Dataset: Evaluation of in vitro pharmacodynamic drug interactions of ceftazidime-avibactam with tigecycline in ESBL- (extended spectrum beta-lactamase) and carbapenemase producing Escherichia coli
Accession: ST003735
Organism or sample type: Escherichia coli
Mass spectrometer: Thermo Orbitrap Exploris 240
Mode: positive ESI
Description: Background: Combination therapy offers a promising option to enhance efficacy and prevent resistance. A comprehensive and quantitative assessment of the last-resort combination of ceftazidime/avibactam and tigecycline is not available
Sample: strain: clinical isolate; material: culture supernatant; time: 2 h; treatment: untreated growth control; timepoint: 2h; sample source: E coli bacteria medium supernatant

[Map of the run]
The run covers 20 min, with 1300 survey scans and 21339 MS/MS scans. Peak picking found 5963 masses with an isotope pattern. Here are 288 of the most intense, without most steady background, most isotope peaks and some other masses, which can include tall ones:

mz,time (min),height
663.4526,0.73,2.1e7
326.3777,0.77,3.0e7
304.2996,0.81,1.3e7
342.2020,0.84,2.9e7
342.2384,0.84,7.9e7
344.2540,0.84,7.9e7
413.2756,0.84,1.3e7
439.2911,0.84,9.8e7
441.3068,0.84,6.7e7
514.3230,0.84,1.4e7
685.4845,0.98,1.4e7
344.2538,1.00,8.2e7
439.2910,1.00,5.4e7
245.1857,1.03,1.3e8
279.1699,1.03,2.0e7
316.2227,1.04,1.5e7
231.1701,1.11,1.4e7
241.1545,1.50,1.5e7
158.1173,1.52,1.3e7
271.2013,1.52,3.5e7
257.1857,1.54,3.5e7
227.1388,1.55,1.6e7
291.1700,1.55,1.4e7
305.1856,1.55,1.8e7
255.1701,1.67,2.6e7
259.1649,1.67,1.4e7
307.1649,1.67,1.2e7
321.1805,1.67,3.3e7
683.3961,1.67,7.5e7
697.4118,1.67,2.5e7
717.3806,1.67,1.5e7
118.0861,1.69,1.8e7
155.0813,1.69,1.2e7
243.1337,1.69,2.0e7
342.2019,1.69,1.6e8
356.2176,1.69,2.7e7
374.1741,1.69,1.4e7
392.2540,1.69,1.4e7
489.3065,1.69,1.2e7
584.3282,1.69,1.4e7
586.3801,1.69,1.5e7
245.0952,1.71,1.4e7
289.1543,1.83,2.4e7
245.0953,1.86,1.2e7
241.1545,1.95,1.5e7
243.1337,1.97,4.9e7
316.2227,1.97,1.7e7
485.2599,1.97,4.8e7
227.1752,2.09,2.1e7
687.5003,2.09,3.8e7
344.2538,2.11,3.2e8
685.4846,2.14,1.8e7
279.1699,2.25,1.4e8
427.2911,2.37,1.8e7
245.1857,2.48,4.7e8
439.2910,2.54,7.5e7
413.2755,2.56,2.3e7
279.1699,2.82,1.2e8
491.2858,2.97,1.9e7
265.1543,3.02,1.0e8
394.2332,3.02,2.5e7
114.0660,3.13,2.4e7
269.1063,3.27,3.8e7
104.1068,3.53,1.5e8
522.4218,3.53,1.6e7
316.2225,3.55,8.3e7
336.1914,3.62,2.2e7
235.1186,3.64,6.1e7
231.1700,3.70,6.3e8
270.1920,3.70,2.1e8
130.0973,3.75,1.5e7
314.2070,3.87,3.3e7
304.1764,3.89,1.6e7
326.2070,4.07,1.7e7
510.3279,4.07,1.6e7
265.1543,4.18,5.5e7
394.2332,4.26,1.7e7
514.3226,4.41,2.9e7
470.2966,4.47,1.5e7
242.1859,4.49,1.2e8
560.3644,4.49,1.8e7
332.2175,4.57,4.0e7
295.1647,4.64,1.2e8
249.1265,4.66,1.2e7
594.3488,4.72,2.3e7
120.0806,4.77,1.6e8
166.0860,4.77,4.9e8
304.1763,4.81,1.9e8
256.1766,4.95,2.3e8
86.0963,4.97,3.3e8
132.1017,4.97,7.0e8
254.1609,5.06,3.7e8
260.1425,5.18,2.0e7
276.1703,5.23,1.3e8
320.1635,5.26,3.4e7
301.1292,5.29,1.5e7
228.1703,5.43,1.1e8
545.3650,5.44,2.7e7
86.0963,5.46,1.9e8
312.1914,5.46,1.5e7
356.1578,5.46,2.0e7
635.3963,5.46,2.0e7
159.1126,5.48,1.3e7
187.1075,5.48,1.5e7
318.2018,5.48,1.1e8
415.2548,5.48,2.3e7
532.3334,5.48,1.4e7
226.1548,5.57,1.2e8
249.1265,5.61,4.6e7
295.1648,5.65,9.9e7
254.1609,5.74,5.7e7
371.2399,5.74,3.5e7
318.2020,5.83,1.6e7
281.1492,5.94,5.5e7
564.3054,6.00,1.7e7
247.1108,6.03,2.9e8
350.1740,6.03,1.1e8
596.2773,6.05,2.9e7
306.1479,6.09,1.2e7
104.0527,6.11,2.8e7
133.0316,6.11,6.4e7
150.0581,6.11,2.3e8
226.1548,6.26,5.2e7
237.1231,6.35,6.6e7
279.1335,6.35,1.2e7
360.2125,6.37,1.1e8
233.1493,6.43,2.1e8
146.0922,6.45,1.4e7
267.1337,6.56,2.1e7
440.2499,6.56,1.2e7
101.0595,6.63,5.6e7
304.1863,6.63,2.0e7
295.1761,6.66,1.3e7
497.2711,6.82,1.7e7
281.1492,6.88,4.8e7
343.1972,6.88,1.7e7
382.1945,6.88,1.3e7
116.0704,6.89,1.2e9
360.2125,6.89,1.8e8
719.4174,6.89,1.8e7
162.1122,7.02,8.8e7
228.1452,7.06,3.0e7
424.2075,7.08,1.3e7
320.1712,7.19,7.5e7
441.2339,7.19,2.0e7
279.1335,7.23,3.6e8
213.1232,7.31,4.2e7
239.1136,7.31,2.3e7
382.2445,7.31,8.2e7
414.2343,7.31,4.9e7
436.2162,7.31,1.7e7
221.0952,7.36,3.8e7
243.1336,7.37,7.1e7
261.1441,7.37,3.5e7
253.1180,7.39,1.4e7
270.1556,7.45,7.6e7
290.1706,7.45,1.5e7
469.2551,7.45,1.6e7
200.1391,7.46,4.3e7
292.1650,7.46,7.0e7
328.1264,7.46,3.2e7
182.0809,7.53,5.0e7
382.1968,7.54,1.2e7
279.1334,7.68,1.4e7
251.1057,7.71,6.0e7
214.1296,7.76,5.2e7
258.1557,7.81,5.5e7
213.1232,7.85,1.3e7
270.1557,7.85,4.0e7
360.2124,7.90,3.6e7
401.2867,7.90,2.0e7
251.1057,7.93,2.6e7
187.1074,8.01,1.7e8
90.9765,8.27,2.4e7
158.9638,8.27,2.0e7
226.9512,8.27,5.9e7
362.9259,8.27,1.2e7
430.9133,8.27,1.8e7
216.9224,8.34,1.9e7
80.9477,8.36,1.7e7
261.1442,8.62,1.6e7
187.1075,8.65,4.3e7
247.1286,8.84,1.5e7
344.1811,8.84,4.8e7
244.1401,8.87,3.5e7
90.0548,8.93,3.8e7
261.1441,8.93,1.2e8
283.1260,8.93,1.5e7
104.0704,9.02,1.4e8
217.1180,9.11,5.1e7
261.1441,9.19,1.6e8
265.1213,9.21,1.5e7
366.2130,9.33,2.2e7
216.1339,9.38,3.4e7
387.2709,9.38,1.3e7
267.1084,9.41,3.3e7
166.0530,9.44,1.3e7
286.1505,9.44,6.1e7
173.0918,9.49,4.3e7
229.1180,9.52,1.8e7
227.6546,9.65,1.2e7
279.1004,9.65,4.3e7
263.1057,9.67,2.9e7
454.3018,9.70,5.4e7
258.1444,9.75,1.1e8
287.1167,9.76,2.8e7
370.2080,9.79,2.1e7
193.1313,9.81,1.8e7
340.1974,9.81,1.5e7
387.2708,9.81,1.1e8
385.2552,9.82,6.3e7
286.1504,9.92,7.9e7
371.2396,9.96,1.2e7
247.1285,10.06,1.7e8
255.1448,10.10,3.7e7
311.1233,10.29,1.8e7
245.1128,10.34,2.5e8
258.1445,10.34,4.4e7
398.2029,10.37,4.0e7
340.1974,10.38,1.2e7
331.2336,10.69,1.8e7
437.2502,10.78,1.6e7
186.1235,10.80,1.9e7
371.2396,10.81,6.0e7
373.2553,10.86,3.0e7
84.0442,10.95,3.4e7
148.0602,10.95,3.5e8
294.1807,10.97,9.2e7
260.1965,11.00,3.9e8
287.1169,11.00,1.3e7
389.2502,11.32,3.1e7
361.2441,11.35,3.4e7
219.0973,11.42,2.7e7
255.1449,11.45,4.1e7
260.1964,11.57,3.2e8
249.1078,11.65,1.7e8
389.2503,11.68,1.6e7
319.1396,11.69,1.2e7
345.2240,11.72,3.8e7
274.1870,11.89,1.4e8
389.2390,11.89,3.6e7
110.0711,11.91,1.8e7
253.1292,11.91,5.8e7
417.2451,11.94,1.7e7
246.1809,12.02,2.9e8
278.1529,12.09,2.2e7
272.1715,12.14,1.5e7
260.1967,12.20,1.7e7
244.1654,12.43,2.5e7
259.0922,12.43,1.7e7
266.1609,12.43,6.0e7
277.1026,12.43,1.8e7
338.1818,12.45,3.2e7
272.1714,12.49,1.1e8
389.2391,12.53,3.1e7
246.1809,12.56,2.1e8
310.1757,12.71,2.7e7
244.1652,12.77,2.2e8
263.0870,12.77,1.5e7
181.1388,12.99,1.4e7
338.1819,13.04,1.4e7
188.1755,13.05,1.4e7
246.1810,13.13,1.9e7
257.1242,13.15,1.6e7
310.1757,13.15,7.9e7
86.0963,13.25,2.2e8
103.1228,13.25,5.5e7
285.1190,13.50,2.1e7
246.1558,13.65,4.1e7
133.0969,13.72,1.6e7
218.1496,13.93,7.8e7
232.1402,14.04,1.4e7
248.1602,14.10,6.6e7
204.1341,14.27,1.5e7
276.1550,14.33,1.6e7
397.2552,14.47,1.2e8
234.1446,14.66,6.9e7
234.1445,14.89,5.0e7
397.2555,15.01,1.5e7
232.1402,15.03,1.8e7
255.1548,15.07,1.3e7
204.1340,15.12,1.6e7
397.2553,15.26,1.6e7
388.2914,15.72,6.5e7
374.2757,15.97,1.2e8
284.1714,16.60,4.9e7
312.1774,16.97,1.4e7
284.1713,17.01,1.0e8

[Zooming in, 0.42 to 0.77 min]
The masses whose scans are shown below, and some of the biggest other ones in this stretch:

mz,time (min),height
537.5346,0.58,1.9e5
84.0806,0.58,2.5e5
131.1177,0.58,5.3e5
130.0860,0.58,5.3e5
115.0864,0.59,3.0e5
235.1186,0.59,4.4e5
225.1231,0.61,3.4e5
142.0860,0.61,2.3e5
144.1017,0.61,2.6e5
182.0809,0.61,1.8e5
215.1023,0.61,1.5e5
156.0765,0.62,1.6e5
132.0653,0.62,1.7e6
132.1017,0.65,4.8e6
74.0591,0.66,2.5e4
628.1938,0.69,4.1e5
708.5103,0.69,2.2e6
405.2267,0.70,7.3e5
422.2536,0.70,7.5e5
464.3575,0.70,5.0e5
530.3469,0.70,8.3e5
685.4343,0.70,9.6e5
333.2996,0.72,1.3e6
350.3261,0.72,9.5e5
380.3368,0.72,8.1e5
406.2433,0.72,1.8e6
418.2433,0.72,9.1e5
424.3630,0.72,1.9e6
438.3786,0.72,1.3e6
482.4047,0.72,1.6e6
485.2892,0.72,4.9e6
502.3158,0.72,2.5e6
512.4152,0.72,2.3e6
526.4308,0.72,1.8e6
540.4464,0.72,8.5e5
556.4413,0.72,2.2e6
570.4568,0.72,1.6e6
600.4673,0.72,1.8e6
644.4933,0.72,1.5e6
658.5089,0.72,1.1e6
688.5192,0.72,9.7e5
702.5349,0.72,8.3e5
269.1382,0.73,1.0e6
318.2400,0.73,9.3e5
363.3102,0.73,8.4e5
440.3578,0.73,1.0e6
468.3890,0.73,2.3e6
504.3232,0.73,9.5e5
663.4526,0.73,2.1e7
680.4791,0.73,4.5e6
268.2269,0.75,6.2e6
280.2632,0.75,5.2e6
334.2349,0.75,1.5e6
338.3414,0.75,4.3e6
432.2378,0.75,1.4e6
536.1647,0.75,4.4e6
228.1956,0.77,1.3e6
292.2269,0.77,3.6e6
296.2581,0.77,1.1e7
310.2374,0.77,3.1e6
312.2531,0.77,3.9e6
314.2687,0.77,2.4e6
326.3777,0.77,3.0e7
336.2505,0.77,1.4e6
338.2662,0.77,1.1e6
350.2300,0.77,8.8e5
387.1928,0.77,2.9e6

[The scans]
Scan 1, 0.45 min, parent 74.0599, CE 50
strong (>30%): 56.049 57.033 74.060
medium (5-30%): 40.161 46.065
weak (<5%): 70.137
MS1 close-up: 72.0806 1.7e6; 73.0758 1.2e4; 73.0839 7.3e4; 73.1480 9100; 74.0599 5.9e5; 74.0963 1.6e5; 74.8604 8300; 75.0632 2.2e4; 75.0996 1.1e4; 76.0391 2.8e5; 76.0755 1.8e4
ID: Ion C3H8NO+, likely [M+H]+ of C3H7NO; structure open. Confidence 0.89.
Peaks:
- 46.065 C2H8N+ loss of CO
- 56.049 C3H6N+ loss of H2O
- 57.033 C3H5O+ loss of NH3
- 74.060 C3H8NO+ (precursor)
Structure candidates for C3H7NO [M+H]+, most likely first:
- Aminoacetone, CC(=O)CN: 39%
- Propanamide, CCC(N)=O: 9%
- 2-aminoprop-2-en-1-ol, C=C(N)CO: 3%
- something else: 49%

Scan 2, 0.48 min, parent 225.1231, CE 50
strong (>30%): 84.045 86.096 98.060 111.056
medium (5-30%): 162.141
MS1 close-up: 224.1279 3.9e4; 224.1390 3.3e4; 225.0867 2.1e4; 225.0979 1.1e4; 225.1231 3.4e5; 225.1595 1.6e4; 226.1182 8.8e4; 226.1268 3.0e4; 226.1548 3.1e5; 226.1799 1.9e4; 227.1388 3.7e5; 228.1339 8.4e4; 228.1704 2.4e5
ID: Ion formula C11H17N2O3+; adduct and structure open. Confidence 0.99.
Peaks:
- 84.045 C4H6NO+
- 86.096 C5H12N+
- 98.060 C5H8NO+
- 111.056 C5H7N2O+

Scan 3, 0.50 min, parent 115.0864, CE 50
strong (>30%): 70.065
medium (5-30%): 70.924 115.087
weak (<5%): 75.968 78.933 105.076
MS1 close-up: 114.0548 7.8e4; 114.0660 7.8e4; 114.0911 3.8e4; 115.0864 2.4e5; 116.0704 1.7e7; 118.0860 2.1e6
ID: Ion C5H11N2O+, likely [M+H]+ of C5H10N2O; structure open. Confidence 0.83. Likely class: Carboxylic acids and derivatives.
Peaks:
- 70.065 C4H8N+ loss of CH3NO
- 115.087 C5H11N2O+ (precursor)

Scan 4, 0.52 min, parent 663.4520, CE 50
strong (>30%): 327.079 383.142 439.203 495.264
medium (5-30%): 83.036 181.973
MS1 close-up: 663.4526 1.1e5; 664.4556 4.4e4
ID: Likely Tris(2,4-di-tert-butylphenyl)phosphate, CC(C)(C)c1ccc(OP(=O)(Oc2ccc(C(C)(C)C)cc2C(C)(C)C)Oc2ccc(C(C)(C)C)cc2C(C)(C)C)c(C(C)(C)C)c1 or a close isomer (C42H63O4P, [M+H]+).

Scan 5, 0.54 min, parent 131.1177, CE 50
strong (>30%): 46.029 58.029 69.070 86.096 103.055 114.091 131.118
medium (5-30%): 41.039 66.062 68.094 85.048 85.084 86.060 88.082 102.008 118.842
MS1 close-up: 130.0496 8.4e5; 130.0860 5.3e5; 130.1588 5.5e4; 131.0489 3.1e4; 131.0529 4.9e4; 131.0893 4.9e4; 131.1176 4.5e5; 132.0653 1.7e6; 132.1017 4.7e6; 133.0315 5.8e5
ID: Ion C6H15N2O+, likely [M+H]+ of C6H14N2O; structure open. Confidence 0.95. Likely class: Carboxylic acids and derivatives.
Peaks:
- 41.039 C3H5+ loss of C3H10N2O
- 46.029 CH4NO+ loss of C5H11N
- 58.029 C2H4NO+ loss of C4H11N
- 69.070 C5H9+ loss of CH6N2O
- 86.060 C4H8NO+ loss of C2H7N
- 86.096 C5H12N+ loss of CH3NO
- 114.091 C6H12NO+ loss of NH3
- 131.118 C6H15N2O+ (precursor)
Structure candidates for C6H14N2O [M+H]+, most likely first:
- N-(5-aminopentyl)formamide, NCCCCCNC=O: 45%
- something else: 55%

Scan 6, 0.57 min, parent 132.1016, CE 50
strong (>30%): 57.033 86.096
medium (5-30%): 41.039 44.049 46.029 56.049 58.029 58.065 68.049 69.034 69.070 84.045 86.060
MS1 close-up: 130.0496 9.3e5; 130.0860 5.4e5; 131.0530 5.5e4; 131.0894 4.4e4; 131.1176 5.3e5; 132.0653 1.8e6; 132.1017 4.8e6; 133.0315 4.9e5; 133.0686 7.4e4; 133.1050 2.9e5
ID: Likely Leucine, CC(C)CC(N)C(=O)O or a close isomer (C6H13NO2, [M+H]+). Confidence 0.82. Likely class: Carboxylic acids and derivatives.
Peaks:
- 41.039 C3H5+ loss of C3H9NO2
- 44.049 C2H6N+ loss of C4H8O2
- 46.029 CH4NO+ loss of C5H10O
- 56.049 C3H6N+ loss of C3H8O2
- 57.033 C3H5O+ loss of C3H9NO
- 58.029 C2H4NO+ loss of C4H10O
- 58.065 C3H8N+ loss of C3H6O2
- 68.049 C4H6N+
- 69.034 C4H5O+
- 69.070 C5H9+ loss of CH5NO2
- 84.045 C4H6NO+
- 86.060 C4H8NO+ loss of C2H6O
- 86.096 C5H12N+ loss of CH2O2

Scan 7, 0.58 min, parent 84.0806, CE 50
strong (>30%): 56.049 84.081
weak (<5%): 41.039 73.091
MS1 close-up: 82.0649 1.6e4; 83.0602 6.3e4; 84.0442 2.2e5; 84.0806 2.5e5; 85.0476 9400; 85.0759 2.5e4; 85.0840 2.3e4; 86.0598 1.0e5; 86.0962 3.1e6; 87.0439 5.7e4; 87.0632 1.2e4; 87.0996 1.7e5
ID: Ion C5H10N+, likely [M+H]+ of C5H9N; structure open. Confidence 0.83.
Peaks:
- 41.039 C3H5+ loss of C2H5N
- 56.049 C3H6N+ loss of C2H4
- 84.081 C5H10N+ (precursor)
Structure candidates for C5H9N [M+H]+, most likely first:
- 2-Methylbutyronitrile, CCC(C)C#N: 32%
- something else: 68%

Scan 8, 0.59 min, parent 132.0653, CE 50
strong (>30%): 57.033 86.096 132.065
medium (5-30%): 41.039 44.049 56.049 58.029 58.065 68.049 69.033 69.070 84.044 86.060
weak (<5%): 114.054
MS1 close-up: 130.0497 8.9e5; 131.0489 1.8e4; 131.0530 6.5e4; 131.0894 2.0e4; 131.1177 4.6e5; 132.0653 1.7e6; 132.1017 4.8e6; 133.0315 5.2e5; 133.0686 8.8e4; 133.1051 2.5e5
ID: Ion formula C5H10NO3+; adduct and structure open. Confidence 0.99. Likely class: Carboxylic acids and derivatives. The spectrum may be mixed.
Peaks:
- 41.039 C3H5+ loss of C2H5NO3
- 44.049 C2H6N+ loss of C3H4O3
- 56.049 C3H6N+ loss of C2H4O3
- 57.033 C3H5O+ loss of C2H5NO2
- 58.029 C2H4NO+ loss of C3H6O2
- 58.065 C3H8N+ loss of C2H2O3
- 68.049 C4H6N+ loss of CH2O2 + H2O
- 69.033 C4H5O+ loss of CH5NO2
- 84.044 C4H6NO+ loss of CH4O2
- 86.060 C4H8NO+ loss of CH2O2
- 114.054 C5H8NO2+ loss of H2O
- 132.065 C5H10NO3+ (precursor)

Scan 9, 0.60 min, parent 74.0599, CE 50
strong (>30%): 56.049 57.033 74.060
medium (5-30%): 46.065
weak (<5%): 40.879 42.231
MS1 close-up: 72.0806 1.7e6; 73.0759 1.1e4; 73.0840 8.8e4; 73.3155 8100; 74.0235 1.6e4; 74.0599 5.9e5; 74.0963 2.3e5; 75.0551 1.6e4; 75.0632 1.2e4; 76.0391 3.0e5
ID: Ion C3H8NO+, likely [M+H]+ of C3H7NO; structure open. Confidence 0.89.
Peaks:
- 46.065 C2H8N+ loss of CO
- 56.049 C3H6N+ loss of H2O
- 57.033 C3H5O+ loss of NH3
- 74.060 C3H8NO+ (precursor)
Structure candidates for C3H7NO [M+H]+, most likely first:
- Aminoacetone, CC(=O)CN: 39%
- Propanamide, CCC(N)=O: 9%
- 2-aminoprop-2-en-1-ol, C=C(N)CO: 3%
- something else: 49%

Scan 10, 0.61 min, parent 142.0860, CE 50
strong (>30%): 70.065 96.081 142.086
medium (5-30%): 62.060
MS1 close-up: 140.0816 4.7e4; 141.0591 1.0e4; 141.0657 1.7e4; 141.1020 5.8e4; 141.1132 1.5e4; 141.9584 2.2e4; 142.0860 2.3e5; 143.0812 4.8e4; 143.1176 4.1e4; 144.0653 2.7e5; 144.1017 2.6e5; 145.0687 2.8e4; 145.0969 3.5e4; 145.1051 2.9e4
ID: Ion C7H12NO2+, likely [M+H]+ of C7H11NO2; structure open. Confidence 0.80.
Peaks:
- 62.060 C2H8NO+ loss of C5H4O
- 70.065 C4H8N+ loss of C3H4O2
- 96.081 C6H10N+ loss of CH2O2
- 142.086 C7H12NO2+ (precursor)

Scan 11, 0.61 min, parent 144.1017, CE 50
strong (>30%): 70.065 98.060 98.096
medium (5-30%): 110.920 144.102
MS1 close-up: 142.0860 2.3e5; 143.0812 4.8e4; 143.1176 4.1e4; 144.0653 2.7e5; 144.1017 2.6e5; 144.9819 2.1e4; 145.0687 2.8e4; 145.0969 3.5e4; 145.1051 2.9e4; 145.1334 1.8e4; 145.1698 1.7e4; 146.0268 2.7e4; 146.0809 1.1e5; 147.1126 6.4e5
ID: Ion formula C7H14NO2+; adduct and structure open. Confidence 1.00.
Peaks:
- 70.065 C4H8N+ loss of C3H6O2
- 98.060 C5H8NO+ loss of C2H6O
- 98.096 C6H12N+ loss of CH2O2
- 144.102 C7H14NO2+ (precursor)

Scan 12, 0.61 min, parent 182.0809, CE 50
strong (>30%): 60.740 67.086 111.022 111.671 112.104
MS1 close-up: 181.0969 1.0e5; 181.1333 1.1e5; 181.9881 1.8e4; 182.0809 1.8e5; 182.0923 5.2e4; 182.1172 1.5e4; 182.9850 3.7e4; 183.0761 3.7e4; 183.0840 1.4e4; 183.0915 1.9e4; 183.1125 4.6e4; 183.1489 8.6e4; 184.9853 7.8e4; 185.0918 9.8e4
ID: Ion formula C9H12NO3+; adduct and structure open. This scan alone may not settle the call. Much of the strong signal is not assigned to this ion.

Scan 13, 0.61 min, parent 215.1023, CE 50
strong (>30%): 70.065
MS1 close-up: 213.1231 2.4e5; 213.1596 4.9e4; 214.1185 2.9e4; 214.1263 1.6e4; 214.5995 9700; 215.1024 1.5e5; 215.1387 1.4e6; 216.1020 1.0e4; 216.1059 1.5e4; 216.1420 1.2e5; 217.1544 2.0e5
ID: Ion C9H15N2O4+, likely [M+H]+ of C9H14N2O4; structure open. Confidence 0.88. Likely class: Carboxylic acids and derivatives. The spectrum may be mixed.
Peaks:
- 70.065 C4H8N+

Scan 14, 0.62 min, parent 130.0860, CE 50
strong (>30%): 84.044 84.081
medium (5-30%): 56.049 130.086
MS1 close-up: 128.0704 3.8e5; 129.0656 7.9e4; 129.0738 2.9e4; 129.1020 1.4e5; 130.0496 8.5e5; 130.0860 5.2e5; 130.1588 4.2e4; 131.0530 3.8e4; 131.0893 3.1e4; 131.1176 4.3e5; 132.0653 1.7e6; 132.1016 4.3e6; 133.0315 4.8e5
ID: [M+H]+ of C6H11NO2; best candidate, uncertain: Pipecolic acid, O=C(O)C1CCCCN1. Confidence 0.70. Likely class: Carboxylic acids and derivatives. The spectrum may be mixed.
Peaks:
- 56.049 C3H6N+ loss of C3H6O2
- 84.044 C4H6NO+ loss of C2H6O
- 84.081 C5H10N+ loss of CH2O2
- 130.086 C6H12NO2+ (precursor)
Structure candidates for C6H11NO2 [M+H]+, most likely first:
- Pipecolic acid, O=C(O)C1CCCCN1: 70%
- something else: 30%

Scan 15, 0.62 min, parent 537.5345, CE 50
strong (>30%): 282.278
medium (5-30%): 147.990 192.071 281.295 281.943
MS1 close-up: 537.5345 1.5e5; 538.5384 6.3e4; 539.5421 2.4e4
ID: [M+H]+ of C34H68N2O2; a weak lead is N-[2-(hexadecanoylamino)ethyl]hexadecanamide, CCCCCCCCCCCCCCCC(=O)NCCNC(=O)CCCCCCCCCCCCCCC or something close to it. Confidence 0.53. Likely class: Fatty Acyls.
Peaks:
- 281.295 C18H37N2+
- 282.278 C18H36NO+

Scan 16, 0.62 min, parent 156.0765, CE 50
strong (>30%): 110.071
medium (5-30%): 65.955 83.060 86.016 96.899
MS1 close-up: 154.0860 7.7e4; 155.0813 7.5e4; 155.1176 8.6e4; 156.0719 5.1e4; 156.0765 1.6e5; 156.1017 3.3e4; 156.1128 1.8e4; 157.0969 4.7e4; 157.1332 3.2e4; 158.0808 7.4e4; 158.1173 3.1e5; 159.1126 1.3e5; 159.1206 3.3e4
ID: Ion C6H10N3O2+, likely [M+H]+ of C6H9N3O2; structure open. Confidence 0.83.
Peaks:
- 83.060 C4H7N2+ loss of C2H3NO2
- 110.071 C5H8N3+ loss of CH2O2
Structure candidates for C6H9N3O2 [M+H]+, most likely first:
- histidine, NC(Cc1c[nH]cn1)C(=O)O: 37%
- something else: 63%

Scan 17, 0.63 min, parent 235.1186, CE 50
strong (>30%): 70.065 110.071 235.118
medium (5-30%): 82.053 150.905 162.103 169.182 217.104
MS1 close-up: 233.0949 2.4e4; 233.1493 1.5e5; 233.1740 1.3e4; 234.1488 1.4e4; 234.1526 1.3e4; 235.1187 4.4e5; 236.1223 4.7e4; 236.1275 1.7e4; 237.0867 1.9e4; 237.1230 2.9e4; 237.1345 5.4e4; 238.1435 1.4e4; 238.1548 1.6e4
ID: [M+H]+, C11H14N4O2, O=C1NC(Cc2cnc[nH]2)C(=O)N2CCCC12, Cyclo(his-pro) [level 2]. Belongs to Organic acids and derivatives > Carboxylic acids and derivatives.
Peaks:
- 70.065 C4H8N+
- 110.071 C5H8N3+
- 162.103 C9H12N3+ loss of C2H3NO2
- 235.118 C11H15N4O2+ (precursor)

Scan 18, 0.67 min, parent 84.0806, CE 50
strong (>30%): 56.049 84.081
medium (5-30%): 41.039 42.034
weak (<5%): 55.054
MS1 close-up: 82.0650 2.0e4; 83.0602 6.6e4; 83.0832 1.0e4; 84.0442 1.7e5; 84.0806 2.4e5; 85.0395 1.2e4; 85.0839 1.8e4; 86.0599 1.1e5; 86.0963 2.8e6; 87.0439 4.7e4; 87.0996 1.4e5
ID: Ion formula C5H10N+; adduct and structure open. Confidence 0.99.
Peaks:
- 41.039 C3H5+ loss of C2H5N
- 42.034 C2H4N+ loss of C3H6
- 55.054 C4H7+ loss of CH3N
- 56.049 C3H6N+ loss of C2H4
- 84.081 C5H10N+ (precursor)
Structure candidates for C5H9N [M+H]+, most likely first:
- 1-Piperideine, C1=NCCCC1: 5%
- Pentanenitrile, CCCCC#N: 5%
- something else: 90%

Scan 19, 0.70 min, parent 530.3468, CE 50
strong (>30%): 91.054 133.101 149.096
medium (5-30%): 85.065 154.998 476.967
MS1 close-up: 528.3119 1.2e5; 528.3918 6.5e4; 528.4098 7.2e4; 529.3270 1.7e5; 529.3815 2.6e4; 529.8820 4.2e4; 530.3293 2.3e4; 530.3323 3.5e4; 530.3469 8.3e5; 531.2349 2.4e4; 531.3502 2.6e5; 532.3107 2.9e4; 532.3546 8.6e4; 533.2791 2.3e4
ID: Best ion formula, uncertain: C31H48NO6+. This scan alone may not settle the call. Confidence 0.71.
Peaks:
- 85.065 C5H9O+
- 91.054 C7H7+
- 133.101 C10H13+
- 149.096 C10H13O+

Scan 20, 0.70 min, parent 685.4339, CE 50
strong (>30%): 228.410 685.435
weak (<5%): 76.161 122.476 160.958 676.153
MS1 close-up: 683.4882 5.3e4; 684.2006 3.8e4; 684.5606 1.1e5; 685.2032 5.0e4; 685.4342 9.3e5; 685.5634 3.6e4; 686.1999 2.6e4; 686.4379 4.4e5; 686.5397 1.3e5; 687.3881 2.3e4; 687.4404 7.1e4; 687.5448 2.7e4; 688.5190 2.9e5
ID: Elutes with scan 4, and the two masses fit one molecule, C42H63O4P, as [M+H]+ there and [M+Na]+ here. So this ion is probably C42H63NaO4P+.

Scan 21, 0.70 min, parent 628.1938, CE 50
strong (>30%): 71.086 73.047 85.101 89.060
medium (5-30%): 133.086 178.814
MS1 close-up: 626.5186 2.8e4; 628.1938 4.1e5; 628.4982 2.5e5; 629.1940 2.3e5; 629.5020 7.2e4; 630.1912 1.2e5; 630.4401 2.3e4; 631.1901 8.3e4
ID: Likely siloxane background ion. This scan alone may not settle the call. Confidence 0.93.

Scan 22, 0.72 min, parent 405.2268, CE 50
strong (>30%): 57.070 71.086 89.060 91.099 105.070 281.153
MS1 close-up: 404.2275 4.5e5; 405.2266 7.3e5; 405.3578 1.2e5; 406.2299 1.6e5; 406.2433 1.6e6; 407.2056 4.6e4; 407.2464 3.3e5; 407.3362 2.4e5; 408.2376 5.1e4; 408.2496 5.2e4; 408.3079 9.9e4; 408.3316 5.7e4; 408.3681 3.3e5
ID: Best ion formula, uncertain: C23H33O6+. Confidence 0.73.
Peaks:
- 57.070 C4H9+
- 71.086 C5H11+
- 105.070 C8H9+

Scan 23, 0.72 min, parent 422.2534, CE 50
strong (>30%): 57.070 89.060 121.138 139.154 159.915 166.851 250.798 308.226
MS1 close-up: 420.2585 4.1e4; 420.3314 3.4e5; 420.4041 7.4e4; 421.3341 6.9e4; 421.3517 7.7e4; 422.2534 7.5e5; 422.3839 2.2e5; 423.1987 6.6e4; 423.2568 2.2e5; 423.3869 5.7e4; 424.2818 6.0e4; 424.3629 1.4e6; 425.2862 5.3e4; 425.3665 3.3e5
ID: Best ion formula, uncertain: C23H36NO6+. This scan alone may not settle the call. Much of the strong signal is not assigned to this ion.

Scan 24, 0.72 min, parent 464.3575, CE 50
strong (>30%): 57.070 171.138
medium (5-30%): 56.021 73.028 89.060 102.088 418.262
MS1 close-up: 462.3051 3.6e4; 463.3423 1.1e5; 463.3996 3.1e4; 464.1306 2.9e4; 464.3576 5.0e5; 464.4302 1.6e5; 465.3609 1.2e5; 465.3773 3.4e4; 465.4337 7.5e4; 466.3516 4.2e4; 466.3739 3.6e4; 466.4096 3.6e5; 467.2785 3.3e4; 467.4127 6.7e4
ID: [M+NH4]+ of C24H46O7, probably Tetraethylene glycol di(2-ethylhexanoate), CCCCC(CC)C(=O)OCCOCCOCCOCCOC(=O)C(CC)CCCC. Confidence 0.88. Likely class: Fatty Acyls.
Peaks:
- 57.070 C4H9+ from *CCCC
- 73.028 C3H5O2+
- 171.138 C10H19O2+ from *CCOC(=O)C(CC)CCCC
Structure candidates for C24H46O7 [M+NH4]+, most likely first:
- Tetraethylene glycol di(2-ethylhexanoate), CCCCC(CC)C(=O)OCCOCCOCCOCCOC(=O)C(CC)CCCC: 88%
- something else: 12%

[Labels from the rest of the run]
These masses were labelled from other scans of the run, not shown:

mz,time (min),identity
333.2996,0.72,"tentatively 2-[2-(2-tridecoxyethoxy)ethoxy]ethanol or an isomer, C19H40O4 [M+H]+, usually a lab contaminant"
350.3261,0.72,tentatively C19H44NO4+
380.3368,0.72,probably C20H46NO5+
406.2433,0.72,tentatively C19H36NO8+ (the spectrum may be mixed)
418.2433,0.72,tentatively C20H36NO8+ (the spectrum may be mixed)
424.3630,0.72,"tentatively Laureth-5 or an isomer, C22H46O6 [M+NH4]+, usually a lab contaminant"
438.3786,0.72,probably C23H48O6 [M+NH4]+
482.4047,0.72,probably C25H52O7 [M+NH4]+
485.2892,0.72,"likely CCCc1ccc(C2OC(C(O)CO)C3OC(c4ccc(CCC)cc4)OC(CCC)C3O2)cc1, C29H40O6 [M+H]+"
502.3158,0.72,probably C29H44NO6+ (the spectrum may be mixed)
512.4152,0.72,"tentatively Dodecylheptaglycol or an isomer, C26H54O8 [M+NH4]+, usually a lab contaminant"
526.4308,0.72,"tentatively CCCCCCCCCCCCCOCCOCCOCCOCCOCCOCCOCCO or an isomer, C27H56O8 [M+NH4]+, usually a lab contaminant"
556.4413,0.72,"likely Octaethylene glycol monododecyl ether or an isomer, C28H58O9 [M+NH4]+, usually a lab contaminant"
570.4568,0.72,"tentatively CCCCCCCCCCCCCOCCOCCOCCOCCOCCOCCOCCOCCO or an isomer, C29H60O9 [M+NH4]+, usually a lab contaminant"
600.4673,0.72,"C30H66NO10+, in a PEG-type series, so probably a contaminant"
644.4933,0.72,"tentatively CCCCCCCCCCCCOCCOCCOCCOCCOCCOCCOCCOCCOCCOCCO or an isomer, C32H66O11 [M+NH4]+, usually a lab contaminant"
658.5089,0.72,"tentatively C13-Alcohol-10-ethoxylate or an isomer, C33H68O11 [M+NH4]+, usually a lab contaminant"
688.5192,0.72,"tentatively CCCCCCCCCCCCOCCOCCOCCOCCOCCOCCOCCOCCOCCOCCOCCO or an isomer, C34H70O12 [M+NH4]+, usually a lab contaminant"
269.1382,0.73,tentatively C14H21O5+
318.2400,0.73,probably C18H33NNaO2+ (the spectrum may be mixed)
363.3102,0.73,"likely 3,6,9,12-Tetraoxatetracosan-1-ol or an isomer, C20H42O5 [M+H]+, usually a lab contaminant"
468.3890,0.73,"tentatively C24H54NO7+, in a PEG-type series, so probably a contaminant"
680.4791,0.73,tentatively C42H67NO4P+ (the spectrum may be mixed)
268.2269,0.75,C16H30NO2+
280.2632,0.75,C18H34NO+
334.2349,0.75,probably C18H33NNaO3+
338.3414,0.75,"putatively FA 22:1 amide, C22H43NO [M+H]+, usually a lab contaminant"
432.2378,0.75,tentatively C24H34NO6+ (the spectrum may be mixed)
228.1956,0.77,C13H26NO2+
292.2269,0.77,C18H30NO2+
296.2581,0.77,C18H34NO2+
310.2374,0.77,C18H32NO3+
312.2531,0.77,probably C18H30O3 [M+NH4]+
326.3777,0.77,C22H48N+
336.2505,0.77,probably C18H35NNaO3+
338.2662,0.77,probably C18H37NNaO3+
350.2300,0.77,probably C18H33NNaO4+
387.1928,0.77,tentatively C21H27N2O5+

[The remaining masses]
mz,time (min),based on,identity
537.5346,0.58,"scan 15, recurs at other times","tentatively N-[2-(hexadecanoylamino)ethyl]hexadecanamide or an isomer, C34H68N2O2 [M+H]+, usually a lab contaminant (perhaps background, or a peak's tail)"
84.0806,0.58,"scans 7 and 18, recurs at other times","probably C5H9N [M+H]+ (perhaps background, or a peak's tail)"
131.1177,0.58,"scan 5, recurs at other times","probably C6H14N2O [M+H]+ (perhaps background, or a peak's tail)"
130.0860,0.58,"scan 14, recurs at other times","tentatively Pipecolic acid, C6H11NO2 [M+H]+ (the spectrum may be mixed) (perhaps background, or a peak's tail)"
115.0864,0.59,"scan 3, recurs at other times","probably C5H10N2O [M+H]+ (perhaps background, or a peak's tail)"
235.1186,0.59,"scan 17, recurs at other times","putatively Cyclo(his-pro), C11H14N4O2 [M+H]+ (perhaps background, or a peak's tail)"
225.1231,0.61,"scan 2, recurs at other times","C11H17N2O3+ (perhaps background, or a peak's tail)"
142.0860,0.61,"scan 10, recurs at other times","probably C7H11NO2 [M+H]+ (perhaps background, or a peak's tail)"
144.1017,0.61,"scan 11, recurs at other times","C7H14NO2+ (perhaps background, or a peak's tail)"
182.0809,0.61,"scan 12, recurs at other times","probably C9H12NO3+ (the spectrum may be mixed) (perhaps background, or a peak's tail)"
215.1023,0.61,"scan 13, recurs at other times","probably C9H14N2O4 [M+H]+ (the spectrum may be mixed) (perhaps background, or a peak's tail)"
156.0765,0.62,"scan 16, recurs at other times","probably C6H9N3O2 [M+H]+ (perhaps background, or a peak's tail)"
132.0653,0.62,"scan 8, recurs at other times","C5H10NO3+ (the spectrum may be mixed) (perhaps background, or a peak's tail)"
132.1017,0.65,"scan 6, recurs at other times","likely Leucine or an isomer, C6H13NO2 [M+H]+ (perhaps background, or a peak's tail)"
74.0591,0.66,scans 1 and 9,probably C3H7NO [M+H]+
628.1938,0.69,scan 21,probably a siloxane background ion
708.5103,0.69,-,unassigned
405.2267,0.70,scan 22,tentatively C23H33O6+
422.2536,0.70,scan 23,tentatively C23H36NO6+ (the spectrum may be mixed)
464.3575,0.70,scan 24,"likely Tetraethylene glycol di(2-ethylhexanoate), C24H46O7 [M+NH4]+, usually a lab contaminant"
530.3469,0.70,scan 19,tentatively C31H48NO6+
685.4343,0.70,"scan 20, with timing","probably [M+Na]+ of the molecule that gives 663.4526 (likely Tris(2,4-di-tert-butylphenyl)phosphate or an isomer), usually a lab contaminant"
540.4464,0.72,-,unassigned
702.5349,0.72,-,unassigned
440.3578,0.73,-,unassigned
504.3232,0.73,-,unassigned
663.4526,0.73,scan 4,"likely Tris(2,4-di-tert-butylphenyl)phosphate or an isomer, C42H63O4P [M+H]+, usually a lab contaminant"
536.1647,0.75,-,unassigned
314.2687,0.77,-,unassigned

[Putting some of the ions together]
- At 0.73 min, 2 masses probably come from one molecule, likely Tris(2,4-di-tert-butylphenyl)phosphate or an isomer (C42H63O4P), usually a lab contaminant: 663.4526 [M+H]+ and 685.4343 [M+Na]+.